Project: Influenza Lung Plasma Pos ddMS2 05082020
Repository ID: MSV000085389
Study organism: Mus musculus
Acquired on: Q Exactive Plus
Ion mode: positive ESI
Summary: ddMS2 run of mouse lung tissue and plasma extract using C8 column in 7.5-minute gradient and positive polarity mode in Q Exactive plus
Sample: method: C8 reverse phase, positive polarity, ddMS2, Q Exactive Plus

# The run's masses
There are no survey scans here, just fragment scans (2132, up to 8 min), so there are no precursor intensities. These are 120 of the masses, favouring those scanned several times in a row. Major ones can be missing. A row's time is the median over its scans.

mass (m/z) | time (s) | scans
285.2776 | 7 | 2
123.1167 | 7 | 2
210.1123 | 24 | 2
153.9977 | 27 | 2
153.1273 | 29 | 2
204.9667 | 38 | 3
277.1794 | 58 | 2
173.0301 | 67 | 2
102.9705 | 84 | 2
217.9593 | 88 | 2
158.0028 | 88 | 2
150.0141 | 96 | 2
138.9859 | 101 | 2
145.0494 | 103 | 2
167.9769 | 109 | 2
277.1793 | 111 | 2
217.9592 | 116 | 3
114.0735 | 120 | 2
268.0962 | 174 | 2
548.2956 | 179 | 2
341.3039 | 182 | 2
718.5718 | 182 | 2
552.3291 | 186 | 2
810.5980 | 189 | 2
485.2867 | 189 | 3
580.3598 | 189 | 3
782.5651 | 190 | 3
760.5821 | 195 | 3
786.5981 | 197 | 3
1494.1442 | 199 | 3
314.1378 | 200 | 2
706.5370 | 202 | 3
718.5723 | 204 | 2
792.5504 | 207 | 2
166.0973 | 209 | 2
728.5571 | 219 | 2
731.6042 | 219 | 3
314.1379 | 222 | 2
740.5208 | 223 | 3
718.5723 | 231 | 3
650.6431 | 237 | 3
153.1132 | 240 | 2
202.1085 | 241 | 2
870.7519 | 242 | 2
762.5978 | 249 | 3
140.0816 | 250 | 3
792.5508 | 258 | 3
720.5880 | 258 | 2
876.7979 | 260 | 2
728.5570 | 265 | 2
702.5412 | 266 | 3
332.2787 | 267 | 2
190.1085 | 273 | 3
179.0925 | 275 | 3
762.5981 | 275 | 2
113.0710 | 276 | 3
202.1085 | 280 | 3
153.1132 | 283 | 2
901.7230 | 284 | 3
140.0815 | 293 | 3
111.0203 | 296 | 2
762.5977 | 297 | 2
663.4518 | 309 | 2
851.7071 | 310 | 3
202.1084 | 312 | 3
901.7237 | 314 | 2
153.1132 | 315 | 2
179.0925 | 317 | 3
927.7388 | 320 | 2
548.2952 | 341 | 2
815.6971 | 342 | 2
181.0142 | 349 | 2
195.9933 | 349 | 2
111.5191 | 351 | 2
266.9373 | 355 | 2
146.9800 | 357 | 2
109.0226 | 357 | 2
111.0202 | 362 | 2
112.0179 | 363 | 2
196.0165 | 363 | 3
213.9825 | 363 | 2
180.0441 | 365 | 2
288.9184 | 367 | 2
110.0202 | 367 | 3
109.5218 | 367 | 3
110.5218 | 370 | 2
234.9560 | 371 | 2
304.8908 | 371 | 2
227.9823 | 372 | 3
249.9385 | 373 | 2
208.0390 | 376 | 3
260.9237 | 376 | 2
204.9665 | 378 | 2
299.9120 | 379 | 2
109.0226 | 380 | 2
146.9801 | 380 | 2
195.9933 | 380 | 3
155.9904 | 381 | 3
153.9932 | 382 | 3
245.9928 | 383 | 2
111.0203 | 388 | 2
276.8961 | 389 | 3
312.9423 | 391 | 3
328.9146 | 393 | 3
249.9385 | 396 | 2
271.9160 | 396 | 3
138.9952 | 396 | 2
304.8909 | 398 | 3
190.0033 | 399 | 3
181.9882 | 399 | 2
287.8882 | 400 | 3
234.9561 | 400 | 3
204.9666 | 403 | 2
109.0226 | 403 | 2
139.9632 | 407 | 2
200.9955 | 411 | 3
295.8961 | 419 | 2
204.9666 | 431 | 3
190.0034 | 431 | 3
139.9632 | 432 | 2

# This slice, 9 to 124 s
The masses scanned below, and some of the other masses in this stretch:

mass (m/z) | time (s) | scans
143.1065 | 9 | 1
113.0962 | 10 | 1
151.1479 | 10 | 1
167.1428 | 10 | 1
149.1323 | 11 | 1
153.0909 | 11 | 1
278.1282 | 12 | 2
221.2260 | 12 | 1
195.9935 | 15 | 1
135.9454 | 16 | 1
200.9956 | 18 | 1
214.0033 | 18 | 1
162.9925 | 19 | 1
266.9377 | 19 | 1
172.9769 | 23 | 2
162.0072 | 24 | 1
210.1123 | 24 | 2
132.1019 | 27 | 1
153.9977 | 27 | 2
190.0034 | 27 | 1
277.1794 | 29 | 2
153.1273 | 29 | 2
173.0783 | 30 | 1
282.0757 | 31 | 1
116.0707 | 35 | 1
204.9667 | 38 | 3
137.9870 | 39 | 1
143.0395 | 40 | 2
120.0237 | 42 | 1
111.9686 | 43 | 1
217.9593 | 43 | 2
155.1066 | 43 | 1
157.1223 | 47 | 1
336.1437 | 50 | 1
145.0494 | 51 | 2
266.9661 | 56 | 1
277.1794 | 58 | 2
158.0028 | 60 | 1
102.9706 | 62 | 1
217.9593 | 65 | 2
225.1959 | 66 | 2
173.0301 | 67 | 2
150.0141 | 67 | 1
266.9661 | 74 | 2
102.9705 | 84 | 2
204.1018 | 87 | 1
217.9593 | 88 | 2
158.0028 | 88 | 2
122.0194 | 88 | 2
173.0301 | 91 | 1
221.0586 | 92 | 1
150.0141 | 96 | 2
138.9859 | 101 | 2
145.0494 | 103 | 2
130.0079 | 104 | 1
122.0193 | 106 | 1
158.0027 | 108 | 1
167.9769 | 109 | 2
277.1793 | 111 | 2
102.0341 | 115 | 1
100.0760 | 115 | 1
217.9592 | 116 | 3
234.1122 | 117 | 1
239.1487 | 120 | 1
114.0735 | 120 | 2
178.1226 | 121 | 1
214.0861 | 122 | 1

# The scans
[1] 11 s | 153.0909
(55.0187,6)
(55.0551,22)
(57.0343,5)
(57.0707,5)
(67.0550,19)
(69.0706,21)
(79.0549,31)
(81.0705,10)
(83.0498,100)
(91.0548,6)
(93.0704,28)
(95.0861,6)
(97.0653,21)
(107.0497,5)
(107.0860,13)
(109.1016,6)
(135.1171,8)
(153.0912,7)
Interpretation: Composition C9H13O2+; not identified further. Confidence 1.00.
Peak assignments: 55.0187 C3H3O+ loss of C6H10O; 55.0551 C4H7+ loss of C5H6O2; 57.0343 C3H5O+ loss of C6H8O; 57.0707 C4H9+ loss of C5H4O2; 67.0550 C5H7+ loss of C4H6O2; 69.0706 C5H9+ loss of C4H4O2; 79.0549 C6H7+ loss of C3H6O2; 81.0705 C6H9+ loss of C3H4O2; 83.0498 C5H7O+ loss of C4H6O; 91.0548 C7H7+ loss of C2H6O2; 93.0704 C7H9+ loss of C2H4O2; 95.0861 C7H11+ loss of C2H2O2; 97.0653 C6H9O+ loss of C3H4O; 107.0497 C7H7O+ loss of C2H6O; 107.0860 C8H11+ loss of CH2O2; 109.1016 C8H13+ loss of CO2; 153.0912 C9H13O2+ precursor

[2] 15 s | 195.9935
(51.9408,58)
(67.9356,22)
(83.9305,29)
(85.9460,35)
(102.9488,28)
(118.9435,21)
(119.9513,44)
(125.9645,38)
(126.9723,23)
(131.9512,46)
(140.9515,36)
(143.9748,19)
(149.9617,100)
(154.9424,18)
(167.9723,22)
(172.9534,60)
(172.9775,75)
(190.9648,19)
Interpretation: Reads as inorganic or metal-containing ion. Confidence 0.80.

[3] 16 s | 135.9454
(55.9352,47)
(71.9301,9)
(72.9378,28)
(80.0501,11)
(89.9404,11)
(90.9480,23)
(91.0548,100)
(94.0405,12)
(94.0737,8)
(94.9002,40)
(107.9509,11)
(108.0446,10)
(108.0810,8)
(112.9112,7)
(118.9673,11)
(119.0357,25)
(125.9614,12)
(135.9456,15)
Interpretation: Reads as inorganic or metal-containing ion. Confidence 0.80.

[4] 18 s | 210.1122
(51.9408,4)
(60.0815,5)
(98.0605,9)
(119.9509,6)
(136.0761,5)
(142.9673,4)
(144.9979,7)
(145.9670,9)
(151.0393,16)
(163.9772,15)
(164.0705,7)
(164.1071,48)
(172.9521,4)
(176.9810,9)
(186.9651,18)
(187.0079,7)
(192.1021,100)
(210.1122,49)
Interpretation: Composition C11H16NO3+; not identified further. Confidence 0.98.
Peak assignments: 60.0815 C3H10N+; 98.0605 C5H8NO+; 136.0761 C8H10NO+ loss of C3H6O2; 151.0393 C8H7O3+ loss of C3H9N; 164.0705 C9H10NO2+ loss of C2H6O; 164.1071 C10H14NO+ loss of CH2O2; 192.1021 C11H14NO2+ loss of H2O; 210.1122 C11H16NO3+ precursor

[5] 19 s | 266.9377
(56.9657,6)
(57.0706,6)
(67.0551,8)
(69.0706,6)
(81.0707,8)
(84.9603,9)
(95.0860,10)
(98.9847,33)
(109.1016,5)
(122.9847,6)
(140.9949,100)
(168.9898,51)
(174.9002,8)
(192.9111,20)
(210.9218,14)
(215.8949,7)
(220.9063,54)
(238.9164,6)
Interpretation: Reads as inorganic or metal-containing ion. Confidence 0.80.

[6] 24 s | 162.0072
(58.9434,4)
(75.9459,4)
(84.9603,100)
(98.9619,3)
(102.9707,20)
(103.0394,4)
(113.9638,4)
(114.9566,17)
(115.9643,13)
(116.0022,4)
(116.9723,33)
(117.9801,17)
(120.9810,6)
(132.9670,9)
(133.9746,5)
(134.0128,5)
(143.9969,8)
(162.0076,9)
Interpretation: Reads as inorganic or metal-containing ion. Confidence 0.80.

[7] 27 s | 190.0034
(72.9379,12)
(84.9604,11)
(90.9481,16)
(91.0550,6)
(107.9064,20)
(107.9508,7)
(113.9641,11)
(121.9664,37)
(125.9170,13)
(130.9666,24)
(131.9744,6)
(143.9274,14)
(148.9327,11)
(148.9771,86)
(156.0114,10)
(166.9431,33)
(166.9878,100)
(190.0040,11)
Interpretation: Reads as inorganic or metal-containing ion. Confidence 0.80.

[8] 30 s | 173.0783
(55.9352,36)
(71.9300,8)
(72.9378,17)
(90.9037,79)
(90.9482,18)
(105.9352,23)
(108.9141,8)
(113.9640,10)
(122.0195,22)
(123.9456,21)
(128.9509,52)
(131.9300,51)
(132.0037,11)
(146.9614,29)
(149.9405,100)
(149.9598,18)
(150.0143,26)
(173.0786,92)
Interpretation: Reads as inorganic or metal-containing ion. Confidence 0.80.

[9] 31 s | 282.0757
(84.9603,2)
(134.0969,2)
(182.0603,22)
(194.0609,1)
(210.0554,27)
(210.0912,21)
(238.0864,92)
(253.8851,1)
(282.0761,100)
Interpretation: Composition C16H12NO4+; not identified further. Confidence 0.98.
Peak assignments: 182.0603 C12H8NO+; 210.0554 C13H8NO2+ loss of C3H4O2; 210.0912 C14H12NO+ loss of C2O3; 238.0864 C15H12NO2+ loss of CO2; 282.0761 C16H12NO4+ precursor

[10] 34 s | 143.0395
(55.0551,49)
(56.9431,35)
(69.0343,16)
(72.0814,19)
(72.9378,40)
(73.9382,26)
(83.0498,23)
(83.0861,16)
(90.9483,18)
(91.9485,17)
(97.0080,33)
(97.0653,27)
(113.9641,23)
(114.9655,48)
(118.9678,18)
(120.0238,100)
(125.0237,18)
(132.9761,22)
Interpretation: Fragments with one fitting formula: 97.0653 C6H9O+, 83.0498 C5H7O+, 69.0343 C4H5O+, 55.0551 C4H7+. No confident formula. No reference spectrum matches.

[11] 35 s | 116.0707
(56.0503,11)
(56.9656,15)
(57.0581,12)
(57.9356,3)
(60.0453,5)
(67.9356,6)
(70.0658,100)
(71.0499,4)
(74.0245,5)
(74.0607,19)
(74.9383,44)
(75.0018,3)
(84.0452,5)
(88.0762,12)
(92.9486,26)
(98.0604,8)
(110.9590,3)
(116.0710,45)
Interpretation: [M+H]+ of C5H9NO2, probably Proline, O=C(O)C1CCCN1. Confidence 0.74.
Peak assignments: 56.0503 C3H6N+ loss of C2H4O2; 60.0453 C2H6NO+ loss of C3H4O; 70.0658 C4H8N+ pyrrolinium (proline/pyrrolidine immonium); 71.0499 C4H7O+ loss of CH3NO; 74.0245 C2H4NO2+ loss of C3H6; 74.0607 C3H8NO+ loss of C2H2O; 84.0452 C4H6NO+ loss of CH4O; 88.0762 C4H10NO+ loss of CO; 98.0604 C5H8NO+ loss of H2O; 116.0710 C5H10NO2+ precursor
Structure candidates for C5H9NO2 [M+H]+, most likely first: Proline, O=C(O)C1CCCN1 (74%); 2-(prop-1-enylamino)acetic acid, CC=CNCC(=O)O (3%); something else (23%)

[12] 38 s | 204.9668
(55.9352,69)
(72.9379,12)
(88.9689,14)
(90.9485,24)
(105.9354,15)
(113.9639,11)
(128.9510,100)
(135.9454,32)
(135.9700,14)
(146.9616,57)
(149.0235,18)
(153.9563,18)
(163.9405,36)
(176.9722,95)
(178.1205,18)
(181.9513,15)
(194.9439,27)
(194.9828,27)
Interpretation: Reads as inorganic or metal-containing ion. Confidence 0.80.

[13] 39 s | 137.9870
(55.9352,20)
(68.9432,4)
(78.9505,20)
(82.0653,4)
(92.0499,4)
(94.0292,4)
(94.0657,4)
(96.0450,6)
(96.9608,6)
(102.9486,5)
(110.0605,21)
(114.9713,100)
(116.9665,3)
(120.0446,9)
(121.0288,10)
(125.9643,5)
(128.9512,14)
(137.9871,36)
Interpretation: Likely iron adduct ion: FeC4H6N2+. Confidence 0.97.

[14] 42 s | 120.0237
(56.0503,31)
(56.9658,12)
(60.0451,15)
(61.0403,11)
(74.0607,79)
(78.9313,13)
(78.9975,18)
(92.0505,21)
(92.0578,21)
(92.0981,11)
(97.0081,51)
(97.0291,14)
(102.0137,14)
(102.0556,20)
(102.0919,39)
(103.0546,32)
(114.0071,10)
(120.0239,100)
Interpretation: Mass differences fit H2O to 102.0137. Fragments with one fitting formula: 60.0451 C2H6NO+, 56.0503 C3H6N+. No confident formula. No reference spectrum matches.

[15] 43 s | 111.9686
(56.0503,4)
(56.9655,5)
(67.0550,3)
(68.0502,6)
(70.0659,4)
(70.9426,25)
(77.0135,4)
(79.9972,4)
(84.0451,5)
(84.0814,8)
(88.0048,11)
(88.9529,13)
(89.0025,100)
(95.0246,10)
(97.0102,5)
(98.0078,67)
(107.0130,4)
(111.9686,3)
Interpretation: No confident formula. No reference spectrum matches.

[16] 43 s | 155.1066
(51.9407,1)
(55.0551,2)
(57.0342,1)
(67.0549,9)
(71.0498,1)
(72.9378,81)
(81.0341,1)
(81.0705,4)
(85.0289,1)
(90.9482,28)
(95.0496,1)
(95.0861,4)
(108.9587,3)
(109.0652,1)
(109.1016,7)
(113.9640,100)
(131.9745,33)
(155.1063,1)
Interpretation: Ion C9H15O2+, likely [M+H]+ of C9H14O2; structure open. Some main peaks are unassigned, so the spectrum may be mixed.

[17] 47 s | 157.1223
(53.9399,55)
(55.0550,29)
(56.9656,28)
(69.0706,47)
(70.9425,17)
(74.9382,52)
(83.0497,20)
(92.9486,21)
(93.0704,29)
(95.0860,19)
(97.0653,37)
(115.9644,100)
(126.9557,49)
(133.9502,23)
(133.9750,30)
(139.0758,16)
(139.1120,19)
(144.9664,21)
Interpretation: Ion C9H17O2+, likely [M+H]+ of C9H16O2; structure open. Some main peaks are unassigned, so the spectrum may be mixed.

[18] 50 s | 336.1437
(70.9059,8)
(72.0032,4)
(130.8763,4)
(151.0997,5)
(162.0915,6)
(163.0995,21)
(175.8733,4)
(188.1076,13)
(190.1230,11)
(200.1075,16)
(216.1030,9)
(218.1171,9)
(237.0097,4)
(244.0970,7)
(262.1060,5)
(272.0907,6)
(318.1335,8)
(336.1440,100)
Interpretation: Formula candidates: C17H22NO6+, score 0.94. The first would be C17H21NO6 as [M+H]+. Assuming C17H22NO6+: assigned product ions: 244.0970 C14H14NO3+, 216.1030 C13H14NO2+, 200.1075 C13H14NO+, 190.1230 C12H16NO+, 188.1076 C12H14NO+, 162.0915 C10H12NO+. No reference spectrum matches.

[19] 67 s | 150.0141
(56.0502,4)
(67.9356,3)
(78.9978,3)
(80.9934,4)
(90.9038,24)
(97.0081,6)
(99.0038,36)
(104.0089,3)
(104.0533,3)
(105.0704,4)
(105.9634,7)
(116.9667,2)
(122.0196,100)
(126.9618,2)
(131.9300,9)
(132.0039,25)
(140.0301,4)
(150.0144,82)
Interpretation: Mass differences fit H2O to 132.0039, CO to 122.0196. No confident formula. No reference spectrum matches.

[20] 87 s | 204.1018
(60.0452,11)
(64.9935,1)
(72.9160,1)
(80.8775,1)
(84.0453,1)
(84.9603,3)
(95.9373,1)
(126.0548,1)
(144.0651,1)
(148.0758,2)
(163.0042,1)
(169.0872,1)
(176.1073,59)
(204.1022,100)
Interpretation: Composition C12H14NO2+; not identified further. Confidence 0.99.
Peak assignments: 60.0452 C2H6NO+; 176.1073 C11H14NO+ loss of CO; 204.1022 C12H14NO2+ precursor

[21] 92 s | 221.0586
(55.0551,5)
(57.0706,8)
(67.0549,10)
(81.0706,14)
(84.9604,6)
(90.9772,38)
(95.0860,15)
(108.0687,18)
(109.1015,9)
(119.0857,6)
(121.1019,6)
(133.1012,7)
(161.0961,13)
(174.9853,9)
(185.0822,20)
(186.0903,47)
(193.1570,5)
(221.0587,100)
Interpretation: Best ion formula, uncertain: C10H10ClN4+. The call may need more than this one scan. Confidence 0.77.
Peak assignments: 55.0551 C4H7+; 67.0549 C5H7+; 81.0706 C6H9+; 108.0687 C6H8N2+•; 185.0822 C10H9N4+ loss of HCl; 186.0903 C10H10N4+•; 221.0587 C10H10ClN4+ precursor
Structure candidates for C10H9ClN4 [M+H]+, most likely first: 4-N-(6-chloropyridazin-3-yl)benzene-1,4-diamine, Nc1ccc(Nc2ccc(Cl)nn2)cc1 (5%); Nc1ccc(Nc2nccc(Cl)n2)cc1 (in silico) (4%); 4-N-(5-chloropyrimidin-2-yl)benzene-1,4-diamine, Nc1ccc(Nc2ncc(Cl)cn2)cc1 (4%); something else (87%)

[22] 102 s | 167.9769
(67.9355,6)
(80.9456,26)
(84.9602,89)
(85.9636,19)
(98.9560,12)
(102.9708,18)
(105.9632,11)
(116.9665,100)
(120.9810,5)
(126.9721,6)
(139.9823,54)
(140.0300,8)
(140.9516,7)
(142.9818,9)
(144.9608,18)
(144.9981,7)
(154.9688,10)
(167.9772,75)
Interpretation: Reads as inorganic or metal-containing ion. Confidence 0.80.

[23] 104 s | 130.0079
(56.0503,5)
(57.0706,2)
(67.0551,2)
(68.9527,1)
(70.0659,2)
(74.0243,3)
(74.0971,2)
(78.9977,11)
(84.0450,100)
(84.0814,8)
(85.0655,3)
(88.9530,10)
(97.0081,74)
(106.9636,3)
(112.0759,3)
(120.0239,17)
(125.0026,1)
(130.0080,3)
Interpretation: No confident formula. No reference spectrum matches.

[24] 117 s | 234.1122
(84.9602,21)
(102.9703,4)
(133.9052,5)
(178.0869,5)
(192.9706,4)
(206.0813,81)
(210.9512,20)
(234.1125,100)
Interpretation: Best ion formula, uncertain: C13H16NO3+. Confidence 0.60.
Peak assignments: 178.0869 C10H12NO2+ loss of C3H4O; 206.0813 C11H12NO3+ loss of C2H4; 234.1125 C13H16NO3+ precursor

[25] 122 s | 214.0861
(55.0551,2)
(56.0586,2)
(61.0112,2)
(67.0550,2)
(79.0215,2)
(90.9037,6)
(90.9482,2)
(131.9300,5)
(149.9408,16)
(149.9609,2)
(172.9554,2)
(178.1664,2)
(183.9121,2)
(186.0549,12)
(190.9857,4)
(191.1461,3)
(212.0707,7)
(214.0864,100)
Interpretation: Best ion formula, uncertain: C13H12NO2+. This ion alone may not settle the call.

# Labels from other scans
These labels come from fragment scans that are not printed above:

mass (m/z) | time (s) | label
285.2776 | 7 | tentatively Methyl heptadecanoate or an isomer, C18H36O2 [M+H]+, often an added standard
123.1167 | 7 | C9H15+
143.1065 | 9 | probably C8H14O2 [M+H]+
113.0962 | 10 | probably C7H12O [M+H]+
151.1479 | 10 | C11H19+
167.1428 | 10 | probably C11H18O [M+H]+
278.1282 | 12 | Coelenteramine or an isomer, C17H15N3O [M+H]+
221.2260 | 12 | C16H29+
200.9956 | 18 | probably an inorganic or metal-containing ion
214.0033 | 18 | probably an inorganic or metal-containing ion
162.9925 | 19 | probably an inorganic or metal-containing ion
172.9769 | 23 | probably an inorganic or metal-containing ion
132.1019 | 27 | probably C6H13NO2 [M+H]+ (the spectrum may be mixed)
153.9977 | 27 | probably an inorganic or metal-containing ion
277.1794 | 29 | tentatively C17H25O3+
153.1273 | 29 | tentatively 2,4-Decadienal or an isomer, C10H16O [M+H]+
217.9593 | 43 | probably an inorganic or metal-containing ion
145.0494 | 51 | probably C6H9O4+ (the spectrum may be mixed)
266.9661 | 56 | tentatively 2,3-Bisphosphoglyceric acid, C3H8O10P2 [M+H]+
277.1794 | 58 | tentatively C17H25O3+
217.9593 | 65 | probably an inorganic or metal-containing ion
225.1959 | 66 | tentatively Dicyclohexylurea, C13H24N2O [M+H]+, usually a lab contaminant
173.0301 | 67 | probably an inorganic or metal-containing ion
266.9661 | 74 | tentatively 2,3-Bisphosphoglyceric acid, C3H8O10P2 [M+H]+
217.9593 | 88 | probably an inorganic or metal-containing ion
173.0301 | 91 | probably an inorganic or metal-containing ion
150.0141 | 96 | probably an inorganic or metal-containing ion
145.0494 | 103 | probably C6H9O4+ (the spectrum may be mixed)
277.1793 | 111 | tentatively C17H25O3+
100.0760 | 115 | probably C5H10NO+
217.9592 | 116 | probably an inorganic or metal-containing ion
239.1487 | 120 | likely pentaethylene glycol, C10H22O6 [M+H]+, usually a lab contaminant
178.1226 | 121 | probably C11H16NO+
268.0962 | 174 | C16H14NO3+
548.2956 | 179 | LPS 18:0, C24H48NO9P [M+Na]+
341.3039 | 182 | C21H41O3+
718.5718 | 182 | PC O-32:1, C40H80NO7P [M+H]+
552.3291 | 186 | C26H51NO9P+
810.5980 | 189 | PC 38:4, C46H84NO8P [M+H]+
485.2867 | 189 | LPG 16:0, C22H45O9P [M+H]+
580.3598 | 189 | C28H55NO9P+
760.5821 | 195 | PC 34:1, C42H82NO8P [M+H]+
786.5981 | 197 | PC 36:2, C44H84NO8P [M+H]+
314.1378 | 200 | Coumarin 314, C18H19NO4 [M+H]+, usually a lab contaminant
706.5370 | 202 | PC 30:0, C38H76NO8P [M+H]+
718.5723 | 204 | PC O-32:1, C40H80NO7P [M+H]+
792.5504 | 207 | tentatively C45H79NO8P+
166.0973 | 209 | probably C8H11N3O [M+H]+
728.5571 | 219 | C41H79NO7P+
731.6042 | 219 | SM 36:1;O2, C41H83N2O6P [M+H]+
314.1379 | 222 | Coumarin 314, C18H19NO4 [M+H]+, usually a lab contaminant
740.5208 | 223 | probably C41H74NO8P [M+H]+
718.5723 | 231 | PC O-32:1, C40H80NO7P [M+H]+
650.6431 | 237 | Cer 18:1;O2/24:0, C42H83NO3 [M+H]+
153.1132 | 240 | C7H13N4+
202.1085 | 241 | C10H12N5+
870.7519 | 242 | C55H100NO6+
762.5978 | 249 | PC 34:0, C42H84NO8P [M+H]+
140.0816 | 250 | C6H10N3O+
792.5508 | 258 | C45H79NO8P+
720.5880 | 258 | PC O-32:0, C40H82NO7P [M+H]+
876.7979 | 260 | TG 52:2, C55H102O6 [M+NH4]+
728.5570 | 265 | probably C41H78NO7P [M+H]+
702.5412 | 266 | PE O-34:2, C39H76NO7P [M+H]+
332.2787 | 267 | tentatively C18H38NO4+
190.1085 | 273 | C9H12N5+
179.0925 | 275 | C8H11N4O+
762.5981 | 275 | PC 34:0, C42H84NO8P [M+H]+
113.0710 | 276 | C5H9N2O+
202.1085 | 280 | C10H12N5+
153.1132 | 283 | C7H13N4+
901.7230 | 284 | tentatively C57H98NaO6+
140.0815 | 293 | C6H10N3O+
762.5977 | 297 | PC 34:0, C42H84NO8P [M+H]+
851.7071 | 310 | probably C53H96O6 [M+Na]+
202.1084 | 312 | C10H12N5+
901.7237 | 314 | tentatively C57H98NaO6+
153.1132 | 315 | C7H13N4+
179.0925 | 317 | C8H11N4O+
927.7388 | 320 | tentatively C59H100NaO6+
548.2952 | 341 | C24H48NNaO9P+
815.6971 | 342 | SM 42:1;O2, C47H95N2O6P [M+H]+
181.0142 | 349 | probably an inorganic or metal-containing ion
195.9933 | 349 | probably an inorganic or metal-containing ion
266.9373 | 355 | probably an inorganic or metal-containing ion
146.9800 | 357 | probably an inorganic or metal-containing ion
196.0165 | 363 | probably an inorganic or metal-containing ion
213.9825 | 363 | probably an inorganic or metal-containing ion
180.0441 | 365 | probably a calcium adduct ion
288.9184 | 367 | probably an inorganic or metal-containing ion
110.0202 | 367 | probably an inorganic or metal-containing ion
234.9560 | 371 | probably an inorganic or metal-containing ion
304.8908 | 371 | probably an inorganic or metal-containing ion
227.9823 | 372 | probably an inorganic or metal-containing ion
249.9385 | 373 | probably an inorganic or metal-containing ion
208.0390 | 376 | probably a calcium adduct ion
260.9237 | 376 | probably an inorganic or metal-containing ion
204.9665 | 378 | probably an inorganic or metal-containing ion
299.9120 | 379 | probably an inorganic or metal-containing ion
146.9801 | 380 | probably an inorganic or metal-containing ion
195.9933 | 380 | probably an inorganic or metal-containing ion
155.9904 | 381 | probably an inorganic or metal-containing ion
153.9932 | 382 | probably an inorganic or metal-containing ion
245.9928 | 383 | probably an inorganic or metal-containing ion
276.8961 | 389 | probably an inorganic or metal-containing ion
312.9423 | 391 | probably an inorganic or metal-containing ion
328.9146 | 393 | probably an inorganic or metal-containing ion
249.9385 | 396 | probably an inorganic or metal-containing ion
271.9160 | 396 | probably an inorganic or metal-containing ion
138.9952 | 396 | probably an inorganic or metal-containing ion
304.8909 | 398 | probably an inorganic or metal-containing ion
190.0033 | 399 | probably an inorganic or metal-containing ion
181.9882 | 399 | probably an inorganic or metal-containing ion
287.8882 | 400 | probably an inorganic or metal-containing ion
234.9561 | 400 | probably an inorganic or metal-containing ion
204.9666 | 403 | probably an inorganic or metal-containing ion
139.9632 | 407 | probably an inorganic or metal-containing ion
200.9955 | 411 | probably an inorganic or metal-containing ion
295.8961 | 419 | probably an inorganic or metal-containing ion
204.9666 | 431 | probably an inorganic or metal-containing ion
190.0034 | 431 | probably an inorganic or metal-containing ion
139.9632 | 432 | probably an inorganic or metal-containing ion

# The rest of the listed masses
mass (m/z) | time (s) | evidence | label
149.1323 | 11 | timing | probably [M+H-H2O]+ of the molecule that gives 167.1428 (C11H18O)
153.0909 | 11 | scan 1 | C9H13O2+
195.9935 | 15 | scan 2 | probably an inorganic or metal-containing ion
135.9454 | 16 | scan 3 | probably an inorganic or metal-containing ion
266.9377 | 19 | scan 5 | probably an inorganic or metal-containing ion
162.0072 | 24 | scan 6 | probably an inorganic or metal-containing ion
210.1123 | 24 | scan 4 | C11H16NO3+
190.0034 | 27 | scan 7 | probably an inorganic or metal-containing ion
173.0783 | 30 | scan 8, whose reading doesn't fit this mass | unassigned
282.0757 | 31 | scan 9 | C16H12NO4+
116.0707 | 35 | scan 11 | likely Proline, C5H9NO2 [M+H]+
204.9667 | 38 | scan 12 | probably an inorganic or metal-containing ion
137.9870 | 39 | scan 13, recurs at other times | probably an iron adduct ion (perhaps background, or a peak's tail)
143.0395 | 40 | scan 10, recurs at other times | unassigned (perhaps background, or a peak's tail)
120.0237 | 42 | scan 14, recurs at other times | unassigned (perhaps background, or a peak's tail)
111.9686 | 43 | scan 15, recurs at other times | unassigned (perhaps background, or a peak's tail)
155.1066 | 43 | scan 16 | probably C9H14O2 [M+H]+ (the spectrum may be mixed)
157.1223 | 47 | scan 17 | probably C9H16O2 [M+H]+ (the spectrum may be mixed)
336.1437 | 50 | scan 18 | unassigned
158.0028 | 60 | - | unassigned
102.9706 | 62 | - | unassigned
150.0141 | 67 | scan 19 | unassigned
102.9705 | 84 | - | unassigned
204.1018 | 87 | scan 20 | C12H14NO2+
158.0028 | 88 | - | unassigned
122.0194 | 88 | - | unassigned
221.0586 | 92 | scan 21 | tentatively C10H10ClN4+
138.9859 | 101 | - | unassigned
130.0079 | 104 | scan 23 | unassigned
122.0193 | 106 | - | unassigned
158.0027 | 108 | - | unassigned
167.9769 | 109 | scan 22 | probably an inorganic or metal-containing ion
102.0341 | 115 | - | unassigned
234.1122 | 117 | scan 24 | tentatively C13H16NO3+
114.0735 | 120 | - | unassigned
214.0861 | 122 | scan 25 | tentatively C13H12NO2+
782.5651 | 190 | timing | probably [M+Na]+ of the molecule that gives 760.5821 (PC 34:1)
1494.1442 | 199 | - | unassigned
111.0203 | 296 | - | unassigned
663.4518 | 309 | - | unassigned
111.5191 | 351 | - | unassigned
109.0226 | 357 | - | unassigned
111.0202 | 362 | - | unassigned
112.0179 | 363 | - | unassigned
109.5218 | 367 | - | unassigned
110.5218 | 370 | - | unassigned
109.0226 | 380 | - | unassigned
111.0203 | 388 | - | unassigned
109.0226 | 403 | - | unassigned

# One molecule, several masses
- At 10 s, 2 masses probably come from one molecule, C11H18O: 167.1428 [M+H]+ and 149.1323 [M+H-H2O]+.
- At 195 s, 2 masses probably come from one molecule, PC 34:1 (C42H82NO8P): 760.5821 [M+H]+ and 782.5651 [M+Na]+.